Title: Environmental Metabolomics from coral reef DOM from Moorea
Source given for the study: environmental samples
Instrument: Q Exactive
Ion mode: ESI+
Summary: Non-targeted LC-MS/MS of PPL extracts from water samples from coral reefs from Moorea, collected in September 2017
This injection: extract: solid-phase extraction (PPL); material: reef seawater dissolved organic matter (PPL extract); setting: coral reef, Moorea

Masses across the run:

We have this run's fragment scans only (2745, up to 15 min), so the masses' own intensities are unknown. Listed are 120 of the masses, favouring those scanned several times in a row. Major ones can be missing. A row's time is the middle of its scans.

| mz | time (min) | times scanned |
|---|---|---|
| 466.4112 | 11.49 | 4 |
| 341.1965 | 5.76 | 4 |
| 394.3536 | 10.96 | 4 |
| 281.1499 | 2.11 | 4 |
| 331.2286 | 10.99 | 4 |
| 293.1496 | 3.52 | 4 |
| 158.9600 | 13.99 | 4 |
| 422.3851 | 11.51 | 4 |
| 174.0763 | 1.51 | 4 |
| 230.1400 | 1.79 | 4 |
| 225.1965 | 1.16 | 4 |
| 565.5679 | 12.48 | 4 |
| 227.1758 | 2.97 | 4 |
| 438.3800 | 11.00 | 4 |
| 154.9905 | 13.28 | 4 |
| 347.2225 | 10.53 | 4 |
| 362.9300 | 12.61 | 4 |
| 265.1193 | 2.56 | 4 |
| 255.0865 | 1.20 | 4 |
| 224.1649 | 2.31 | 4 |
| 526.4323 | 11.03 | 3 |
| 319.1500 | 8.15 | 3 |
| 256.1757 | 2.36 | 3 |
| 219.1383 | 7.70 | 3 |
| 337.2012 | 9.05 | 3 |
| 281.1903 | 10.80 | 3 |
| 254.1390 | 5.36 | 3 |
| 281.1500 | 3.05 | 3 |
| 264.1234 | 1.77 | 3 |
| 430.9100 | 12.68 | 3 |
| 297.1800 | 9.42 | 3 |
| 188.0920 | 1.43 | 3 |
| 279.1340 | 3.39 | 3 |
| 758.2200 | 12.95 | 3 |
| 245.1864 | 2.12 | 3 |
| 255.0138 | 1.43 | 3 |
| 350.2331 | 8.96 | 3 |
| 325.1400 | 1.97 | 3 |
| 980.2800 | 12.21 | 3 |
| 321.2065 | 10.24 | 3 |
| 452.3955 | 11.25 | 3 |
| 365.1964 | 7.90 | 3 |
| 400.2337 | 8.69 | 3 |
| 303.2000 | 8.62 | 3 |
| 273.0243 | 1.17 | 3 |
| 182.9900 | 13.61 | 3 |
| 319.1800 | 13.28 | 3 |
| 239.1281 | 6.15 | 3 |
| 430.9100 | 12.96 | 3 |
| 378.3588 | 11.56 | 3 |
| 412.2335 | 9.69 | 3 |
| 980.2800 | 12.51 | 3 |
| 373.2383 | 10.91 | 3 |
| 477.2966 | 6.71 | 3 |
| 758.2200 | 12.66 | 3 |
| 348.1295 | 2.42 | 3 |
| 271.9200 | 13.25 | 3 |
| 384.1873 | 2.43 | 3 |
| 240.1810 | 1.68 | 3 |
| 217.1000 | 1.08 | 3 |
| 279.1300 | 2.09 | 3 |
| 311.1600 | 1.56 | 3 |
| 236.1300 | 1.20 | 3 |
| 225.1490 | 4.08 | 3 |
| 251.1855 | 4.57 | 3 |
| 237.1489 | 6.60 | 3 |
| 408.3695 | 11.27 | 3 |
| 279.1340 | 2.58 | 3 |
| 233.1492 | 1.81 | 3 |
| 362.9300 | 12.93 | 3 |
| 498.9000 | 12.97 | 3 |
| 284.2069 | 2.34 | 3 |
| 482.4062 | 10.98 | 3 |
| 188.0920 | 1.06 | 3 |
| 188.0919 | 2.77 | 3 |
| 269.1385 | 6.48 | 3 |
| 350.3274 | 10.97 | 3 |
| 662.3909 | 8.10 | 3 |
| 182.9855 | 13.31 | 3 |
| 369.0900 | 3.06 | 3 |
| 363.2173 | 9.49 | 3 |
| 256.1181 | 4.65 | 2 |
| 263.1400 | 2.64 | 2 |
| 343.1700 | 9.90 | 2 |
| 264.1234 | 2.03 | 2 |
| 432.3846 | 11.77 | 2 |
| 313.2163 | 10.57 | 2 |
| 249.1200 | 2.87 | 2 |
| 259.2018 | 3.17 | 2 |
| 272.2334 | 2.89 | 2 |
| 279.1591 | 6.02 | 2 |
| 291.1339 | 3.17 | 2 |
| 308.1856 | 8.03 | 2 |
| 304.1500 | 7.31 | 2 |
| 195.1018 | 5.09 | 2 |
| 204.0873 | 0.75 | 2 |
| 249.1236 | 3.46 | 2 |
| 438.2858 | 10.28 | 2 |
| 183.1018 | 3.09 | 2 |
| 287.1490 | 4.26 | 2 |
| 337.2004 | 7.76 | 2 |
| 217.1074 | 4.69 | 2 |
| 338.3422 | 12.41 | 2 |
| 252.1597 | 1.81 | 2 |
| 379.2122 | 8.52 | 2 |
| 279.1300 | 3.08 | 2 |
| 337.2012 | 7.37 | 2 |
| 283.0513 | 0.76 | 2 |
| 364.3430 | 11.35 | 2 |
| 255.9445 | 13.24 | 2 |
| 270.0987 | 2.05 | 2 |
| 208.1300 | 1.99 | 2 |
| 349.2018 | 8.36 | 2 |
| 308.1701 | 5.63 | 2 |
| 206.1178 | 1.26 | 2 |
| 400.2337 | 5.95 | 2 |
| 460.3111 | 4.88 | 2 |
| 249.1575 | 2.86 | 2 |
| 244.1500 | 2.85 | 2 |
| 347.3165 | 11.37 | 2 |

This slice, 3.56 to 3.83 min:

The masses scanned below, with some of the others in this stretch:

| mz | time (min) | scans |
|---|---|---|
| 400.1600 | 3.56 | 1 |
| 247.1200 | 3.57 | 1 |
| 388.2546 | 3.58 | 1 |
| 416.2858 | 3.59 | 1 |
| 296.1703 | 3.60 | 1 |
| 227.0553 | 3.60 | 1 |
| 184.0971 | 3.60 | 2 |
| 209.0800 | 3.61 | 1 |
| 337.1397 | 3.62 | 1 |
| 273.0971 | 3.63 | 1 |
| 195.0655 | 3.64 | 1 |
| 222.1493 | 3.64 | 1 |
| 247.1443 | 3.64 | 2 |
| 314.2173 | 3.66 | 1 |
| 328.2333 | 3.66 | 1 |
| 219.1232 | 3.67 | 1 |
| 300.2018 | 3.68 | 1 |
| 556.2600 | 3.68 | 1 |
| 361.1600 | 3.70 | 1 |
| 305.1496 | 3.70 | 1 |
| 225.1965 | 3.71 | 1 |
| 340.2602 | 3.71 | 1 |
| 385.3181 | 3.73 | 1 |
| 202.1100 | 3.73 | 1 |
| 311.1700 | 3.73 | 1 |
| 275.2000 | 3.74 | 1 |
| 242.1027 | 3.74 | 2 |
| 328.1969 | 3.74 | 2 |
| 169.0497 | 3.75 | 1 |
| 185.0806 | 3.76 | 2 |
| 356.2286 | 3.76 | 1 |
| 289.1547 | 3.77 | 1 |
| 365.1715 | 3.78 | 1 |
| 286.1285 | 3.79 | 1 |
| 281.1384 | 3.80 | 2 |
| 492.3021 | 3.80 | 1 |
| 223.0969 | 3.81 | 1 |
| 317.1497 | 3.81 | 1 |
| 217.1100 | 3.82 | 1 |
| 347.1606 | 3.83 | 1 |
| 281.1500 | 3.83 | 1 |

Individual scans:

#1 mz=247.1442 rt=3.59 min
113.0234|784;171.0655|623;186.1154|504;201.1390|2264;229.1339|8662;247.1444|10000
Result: The ion is C14H19N2O2+.
Fragment ions:
201.1390 = C13H17N2+
229.1339 = C14H17N2O+
247.1444 = precursor

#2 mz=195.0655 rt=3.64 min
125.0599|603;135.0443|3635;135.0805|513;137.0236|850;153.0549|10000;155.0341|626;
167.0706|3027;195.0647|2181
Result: The ion is C10H11O4+.
Fragment ions:
125.0599 = C7H9O2+
135.0443 = C8H7O2+
137.0236 = C7H5O3+
153.0549 = C8H9O3+
155.0341 = C7H7O4+
167.0706 = C9H11O3+
195.0647 = precursor

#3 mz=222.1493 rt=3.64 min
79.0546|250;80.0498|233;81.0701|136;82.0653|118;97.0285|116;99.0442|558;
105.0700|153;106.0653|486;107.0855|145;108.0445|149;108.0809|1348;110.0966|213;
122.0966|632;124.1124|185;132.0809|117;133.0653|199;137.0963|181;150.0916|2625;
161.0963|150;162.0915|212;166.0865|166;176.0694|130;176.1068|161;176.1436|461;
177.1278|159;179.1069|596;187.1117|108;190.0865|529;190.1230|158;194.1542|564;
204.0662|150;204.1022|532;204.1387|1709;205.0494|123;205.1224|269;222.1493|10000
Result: The ion is C13H20NO2+.
Fragment ions:
79.0546 = C6H7+
80.0498 = C5H6N+
81.0701 = C6H9+
82.0653 = C5H8N+
97.0285 = C5H5O2+
99.0442 = C5H7O2+
105.0700 = C8H9+
106.0653 = C7H8N+
107.0855 = C8H11+
108.0445 = C6H6NO+
108.0809 = C7H10N+
110.0966 = C7H12N+
122.0966 = C8H12N+
124.1124 = C8H14N+
132.0809 = C9H10N+
133.0653 = C9H9O+
137.0963 = C9H13O+
150.0916 = C9H12NO+
161.0963 = C11H13O+
162.0915 = C10H12NO+
166.0865 = C9H12NO2+
176.1068 = C11H14NO+
176.1436 = C12H18N+
177.1278 = C12H17O+
179.1069 = C11H15O2+
187.1117 = C13H15O+
190.1230 = C12H16NO+
194.1542 = C12H20NO+
204.1387 = C13H18NO+
205.1224 = C13H17O2+
222.1493 = precursor

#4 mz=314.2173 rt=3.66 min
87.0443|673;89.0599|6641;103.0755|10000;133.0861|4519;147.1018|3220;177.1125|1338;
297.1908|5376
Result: [M+NH4]+ of C13H28O7, probably hexaethylene glycol monomethyl ether, COCCOCCOCCOCCOCCOCCO. Likely class: Organooxygen compounds.
Ranked candidates for C13H28O7 [M+NH4]+:
hexaethylene glycol monomethyl ether, COCCOCCOCCOCCOCCOCCO (0.80)
none of these (0.20)
Fragment ions:
87.0443 = C4H7O2+
89.0599 = C4H9O2+
103.0755 = C5H11O2+ from *CCOCCOC
133.0861 = C6H13O3+
147.1018 = C7H15O3+ from *CCOCCOCCOC
297.1908 = C13H29O7+

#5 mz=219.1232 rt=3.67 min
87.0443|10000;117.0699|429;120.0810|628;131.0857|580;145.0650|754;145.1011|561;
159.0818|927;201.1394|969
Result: Best ion formula, uncertain: C10H19O5+. This ion alone may not settle the call.
Fragment ions:
87.0443 = C4H7O2+
117.0699 = C9H9+

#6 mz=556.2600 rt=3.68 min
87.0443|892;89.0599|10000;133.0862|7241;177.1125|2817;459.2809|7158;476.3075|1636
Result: By mass alone: 133.0862 C6H13O3+, 89.0599 C4H9O2+, 87.0443 C4H7O2+. Often a marker: 133.0862 (polyethylene glycol unit), 89.0599 (polyethylene glycol unit); isomers are possible. No confident formula. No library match.

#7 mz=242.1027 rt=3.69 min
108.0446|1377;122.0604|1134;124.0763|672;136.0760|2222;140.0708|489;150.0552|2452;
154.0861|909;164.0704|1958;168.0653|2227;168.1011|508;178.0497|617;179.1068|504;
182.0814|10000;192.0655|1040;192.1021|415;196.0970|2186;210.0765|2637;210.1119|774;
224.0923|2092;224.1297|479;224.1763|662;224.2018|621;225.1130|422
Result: Likely formula C11H15NO5 ([M+H]+, ion C11H16NO5+).
Fragment ions:
108.0446 = C6H6NO+
122.0604 = C7H8NO+
124.0763 = C7H10NO+
136.0760 = C8H10NO+
140.0708 = C7H10NO2+
150.0552 = C8H8NO2+
154.0861 = C8H12NO2+
164.0704 = C9H10NO2+
168.0653 = C8H10NO3+
178.0497 = C9H8NO3+
182.0814 = C9H12NO3+
192.0655 = C10H10NO3+
196.0970 = C10H14NO3+
210.0765 = C10H12NO4+
224.0923 = C11H14NO4+

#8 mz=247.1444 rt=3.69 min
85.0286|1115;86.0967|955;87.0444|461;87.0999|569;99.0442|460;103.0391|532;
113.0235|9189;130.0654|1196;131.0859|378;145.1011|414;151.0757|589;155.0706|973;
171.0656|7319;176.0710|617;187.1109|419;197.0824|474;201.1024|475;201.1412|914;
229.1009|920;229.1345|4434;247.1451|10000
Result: The ion is C14H19N2O2+. This scan alone may not settle the call.

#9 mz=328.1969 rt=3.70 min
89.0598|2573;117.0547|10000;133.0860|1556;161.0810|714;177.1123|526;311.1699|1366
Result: [M+NH4]+ of C13H26O8, probably COC(=O)COCCOCCOCCOCCOCCO. Likely class: Carboxylic acids and derivatives.
Ranked candidates for C13H26O8 [M+NH4]+:
COC(=O)COCCOCCOCCOCCOCCO (0.73)
none of these (0.27)
Fragment ions:
89.0598 = C4H9O2+ from *CCOCCO
117.0547 = C5H9O3+
133.0860 = C6H13O3+ from *CCOCCOCCO
161.0810 = C7H13O4+
177.1123 = C8H17O4+ from *CCOCCOCCOCCO
311.1699 = C13H27O8+

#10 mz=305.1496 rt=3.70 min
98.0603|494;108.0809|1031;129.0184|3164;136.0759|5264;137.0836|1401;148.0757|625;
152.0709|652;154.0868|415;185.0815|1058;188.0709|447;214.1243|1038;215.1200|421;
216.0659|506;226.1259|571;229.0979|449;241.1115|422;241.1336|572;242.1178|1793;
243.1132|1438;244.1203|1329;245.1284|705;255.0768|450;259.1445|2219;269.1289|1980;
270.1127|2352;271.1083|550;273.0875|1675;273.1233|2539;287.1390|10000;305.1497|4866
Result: Likely formula C16H20N2O4 ([M+H]+, ion C16H21N2O4+).
Fragment ions:
98.0603 = C5H8NO+
108.0809 = C7H10N+
129.0184 = C5H5O4+
136.0759 = C8H10NO+
137.0836 = C8H11NO+•
148.0757 = C9H10NO+
152.0709 = C8H10NO2+
154.0868 = C8H12NO2+
185.0815 = C9H13O4+
188.0709 = C11H10NO2+
216.0659 = C12H10NO3+
229.0979 = C13H13N2O2+
241.1336 = C15H17N2O+
242.1178 = C15H16NO2+
243.1132 = C14H15N2O2+
244.1203 = C14H16N2O2+•
245.1284 = C14H17N2O2+
259.1445 = C15H19N2O2+
269.1289 = C16H17N2O2+
270.1127 = C16H16NO3+
271.1083 = C15H15N2O3+
273.1233 = C15H17N2O3+
287.1390 = C16H19N2O3+
305.1497 = precursor

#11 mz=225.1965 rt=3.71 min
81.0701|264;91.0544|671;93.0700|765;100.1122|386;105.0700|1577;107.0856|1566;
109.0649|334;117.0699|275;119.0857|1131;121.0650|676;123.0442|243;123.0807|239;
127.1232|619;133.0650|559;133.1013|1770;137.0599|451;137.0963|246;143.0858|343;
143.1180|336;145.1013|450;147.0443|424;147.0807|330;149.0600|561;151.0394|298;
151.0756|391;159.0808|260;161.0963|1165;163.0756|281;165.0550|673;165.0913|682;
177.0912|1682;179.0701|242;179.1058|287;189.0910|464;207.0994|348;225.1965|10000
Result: Best ion formula, uncertain: C13H25N2O+. This spectrum alone may not be enough to confirm it.
Ranked candidates for C13H24N2O [M+H]+:
Dicyclohexylurea, O=C(NC1CCCCC1)NC1CCCCC1 (0.34)
none of these (0.66)
Fragment ions:
81.0701 = C6H9+
91.0544 = C7H7+
93.0700 = C7H9+
100.1122 = C6H14N+
105.0700 = C8H9+
107.0856 = C8H11+
109.0649 = C7H9O+
117.0699 = C9H9+
119.0857 = C9H11+
121.0650 = C8H9O+
123.0807 = C8H11O+
127.1232 = C7H15N2+
133.1013 = C10H13+
137.0963 = C9H13O+
143.1180 = C7H15N2O+
225.1965 = precursor

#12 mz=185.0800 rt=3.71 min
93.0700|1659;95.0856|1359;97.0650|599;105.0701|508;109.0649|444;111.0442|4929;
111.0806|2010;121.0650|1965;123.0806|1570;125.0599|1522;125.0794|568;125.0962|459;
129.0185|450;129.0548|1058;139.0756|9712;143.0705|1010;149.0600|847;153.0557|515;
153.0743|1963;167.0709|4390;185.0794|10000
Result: Mass differences fit CH2O2 to 139.0756, C2H4O2 to 125.0599, CH2O2 + H2O to 121.0650, C2H2O3 to 111.0806. By mass alone: 167.0709 C9H11O3+, 143.0705 C7H11O3+, 139.0756 C8H11O2+, 129.0548 C6H9O3+, 125.0599 C7H9O2+, 123.0806 C8H11O+, 121.0650 C8H9O+, 111.0806 C7H11O+, 111.0442 C6H7O2+, 105.0701 C8H9+, 97.0650 C6H9O+, 95.0856 C7H11+, 93.0700 C7H9+. No confident formula. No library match.

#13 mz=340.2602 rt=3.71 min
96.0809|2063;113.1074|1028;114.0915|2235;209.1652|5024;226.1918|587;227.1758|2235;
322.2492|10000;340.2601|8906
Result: The ion is C18H34N3O3+. Likely class: Lactams.
Fragment ions:
96.0809 = C6H10N+
113.1074 = C6H13N2+
114.0915 = C6H12NO+
209.1652 = C12H21N2O+
226.1918 = C12H24N3O+
227.1758 = C12H23N2O2+
322.2492 = C18H32N3O2+
340.2601 = precursor

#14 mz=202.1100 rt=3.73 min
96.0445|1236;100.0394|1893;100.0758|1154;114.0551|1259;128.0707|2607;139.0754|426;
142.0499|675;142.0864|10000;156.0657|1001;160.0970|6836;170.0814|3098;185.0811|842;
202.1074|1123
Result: Likely formula C9H15NO4 ([M+H]+, ion C9H16NO4+).
Fragment ions:
96.0445 = C5H6NO+
100.0394 = C4H6NO2+
100.0758 = C5H10NO+
114.0551 = C5H8NO2+
128.0707 = C6H10NO2+
139.0754 = C8H11O2+
142.0499 = C6H8NO3+
142.0864 = C7H12NO2+
156.0657 = C7H10NO3+
160.0970 = C7H14NO3+
170.0814 = C8H12NO3+
185.0811 = C9H13O4+
202.1074 = precursor

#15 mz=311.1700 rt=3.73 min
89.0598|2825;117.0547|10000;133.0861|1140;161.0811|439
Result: Elutes with scan 9, and together they fit one molecule, C13H26O8, as [M+NH4]+ there and [M+H]+ here. That would make the ion C13H27O8+.
Fragment ions:
89.0598 = C4H9O2+
117.0547 = C5H9O3+
133.0861 = C6H13O3+
161.0811 = C7H13O4+

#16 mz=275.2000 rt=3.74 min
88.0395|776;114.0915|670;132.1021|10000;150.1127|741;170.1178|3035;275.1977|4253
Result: No confident formula. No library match.

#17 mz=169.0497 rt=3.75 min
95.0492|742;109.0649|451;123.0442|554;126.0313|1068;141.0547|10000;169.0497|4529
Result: [M+H]+ of C8H8O4, probably 2,6-Dimethoxyquinone, COC1=CC(=O)C=C(OC)C1=O. Likely class: Organooxygen compounds.
Ranked candidates for C8H8O4 [M+H]+:
2,6-Dimethoxyquinone, COC1=CC(=O)C=C(OC)C1=O (0.72)
2,5-Dimethoxy-1,4-benzoquinone, COC1=CC(=O)C(OC)=CC1=O (0.08)
3,5-dimethoxycyclohexa-3,5-diene-1,2-dione, COC1=CC(=O)C(=O)C(OC)=C1 (0.03)
4,5-dimethoxycyclohexa-3,5-diene-1,2-dione, COC1=CC(=O)C(=O)C=C1OC (0.03)
none of these (0.14)
Fragment ions:
95.0492 = C6H7O+
123.0442 = C7H7O2+
126.0313 = C6H6O3+•
141.0547 = C7H9O3+
169.0497 = precursor

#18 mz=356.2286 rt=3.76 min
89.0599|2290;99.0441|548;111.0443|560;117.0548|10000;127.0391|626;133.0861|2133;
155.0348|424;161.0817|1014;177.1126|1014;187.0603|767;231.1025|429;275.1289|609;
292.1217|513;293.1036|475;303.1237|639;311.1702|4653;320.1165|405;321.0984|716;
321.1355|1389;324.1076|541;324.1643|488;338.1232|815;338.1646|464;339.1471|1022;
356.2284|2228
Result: Likely formula C15H30O8 ([M+NH4]+, ion C15H34NO8+).
Fragment ions:
89.0599 = C4H9O2+
99.0441 = C5H7O2+
111.0443 = C6H7O2+
117.0548 = C5H9O3+
127.0391 = C6H7O3+
133.0861 = C6H13O3+
155.0348 = C7H7O4+
161.0817 = C7H13O4+
177.1126 = C8H17O4+
187.0603 = C8H11O5+
311.1702 = C13H27O8+
356.2284 = precursor

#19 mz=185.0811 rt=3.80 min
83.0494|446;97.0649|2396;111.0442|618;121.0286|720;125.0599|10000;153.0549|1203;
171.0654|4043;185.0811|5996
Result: The ion is C9H13O4+.
Fragment ions:
83.0494 = C5H7O+
97.0649 = C6H9O+
111.0442 = C6H7O2+
121.0286 = C7H5O2+
125.0599 = C7H9O2+
153.0549 = C8H9O3+
171.0654 = C8H11O4+
185.0811 = precursor

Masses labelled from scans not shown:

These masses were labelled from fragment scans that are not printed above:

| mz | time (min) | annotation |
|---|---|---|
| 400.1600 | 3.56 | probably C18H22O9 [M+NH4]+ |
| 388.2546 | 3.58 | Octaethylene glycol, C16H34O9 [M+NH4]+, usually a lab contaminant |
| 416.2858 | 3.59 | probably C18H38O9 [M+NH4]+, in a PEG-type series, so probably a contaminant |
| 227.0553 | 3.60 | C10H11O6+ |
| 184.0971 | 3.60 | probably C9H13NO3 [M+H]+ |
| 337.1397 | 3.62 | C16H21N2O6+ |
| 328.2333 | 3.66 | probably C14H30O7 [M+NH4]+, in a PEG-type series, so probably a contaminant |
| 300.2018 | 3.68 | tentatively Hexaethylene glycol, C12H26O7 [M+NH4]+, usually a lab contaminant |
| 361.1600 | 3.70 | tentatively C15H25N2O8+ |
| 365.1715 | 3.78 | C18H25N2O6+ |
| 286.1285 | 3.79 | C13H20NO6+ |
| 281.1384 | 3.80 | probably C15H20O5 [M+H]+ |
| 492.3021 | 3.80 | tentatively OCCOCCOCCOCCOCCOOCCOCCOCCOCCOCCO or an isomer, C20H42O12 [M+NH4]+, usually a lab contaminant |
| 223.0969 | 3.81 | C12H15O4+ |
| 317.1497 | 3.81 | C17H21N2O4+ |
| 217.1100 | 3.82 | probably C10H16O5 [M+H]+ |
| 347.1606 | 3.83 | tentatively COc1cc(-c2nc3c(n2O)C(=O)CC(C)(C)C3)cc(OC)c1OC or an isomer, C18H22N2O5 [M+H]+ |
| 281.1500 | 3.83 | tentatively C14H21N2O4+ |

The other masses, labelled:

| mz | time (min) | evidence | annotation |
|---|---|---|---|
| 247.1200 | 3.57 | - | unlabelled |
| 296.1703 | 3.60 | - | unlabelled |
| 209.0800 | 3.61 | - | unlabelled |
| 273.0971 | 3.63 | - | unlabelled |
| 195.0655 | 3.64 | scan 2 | C10H11O4+ |
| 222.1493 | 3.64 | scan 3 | C13H20NO2+ |
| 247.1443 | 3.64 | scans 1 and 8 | C14H19N2O2+ |
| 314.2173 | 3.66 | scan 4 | likely hexaethylene glycol monomethyl ether, C13H28O7 [M+NH4]+, usually a lab contaminant |
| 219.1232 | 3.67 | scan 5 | tentatively C10H19O5+ |
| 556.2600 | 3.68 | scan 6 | unlabelled |
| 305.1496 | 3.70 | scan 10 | probably C16H20N2O4 [M+H]+ |
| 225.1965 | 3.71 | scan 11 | tentatively C13H25N2O+ |
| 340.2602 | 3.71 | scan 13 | C18H34N3O3+ |
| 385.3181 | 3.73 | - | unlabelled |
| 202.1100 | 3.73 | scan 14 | probably C9H15NO4 [M+H]+ |
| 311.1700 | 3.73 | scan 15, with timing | probably [M+H]+ of the molecule that gives 328.1969 (likely COC(=O)COCCOCCOCCOCCOCCO), usually a lab contaminant |
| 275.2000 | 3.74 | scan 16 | unlabelled |
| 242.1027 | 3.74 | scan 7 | probably C11H15NO5 [M+H]+ |
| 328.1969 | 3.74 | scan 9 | likely COC(=O)COCCOCCOCCOCCOCCO, C13H26O8 [M+NH4]+, usually a lab contaminant |
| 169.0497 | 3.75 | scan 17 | likely 2,6-Dimethoxyquinone, C8H8O4 [M+H]+ |
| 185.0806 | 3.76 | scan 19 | C9H13O4+ |
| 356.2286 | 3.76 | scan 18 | probably C15H30O8 [M+NH4]+ |
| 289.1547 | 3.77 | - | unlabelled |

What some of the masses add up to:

- At 3.74 min, 2 masses probably come from one molecule, likely COC(=O)COCCOCCOCCOCCOCCO (C13H26O8), usually a lab contaminant: 328.1969 [M+NH4]+ and 311.1700 [M+H]+.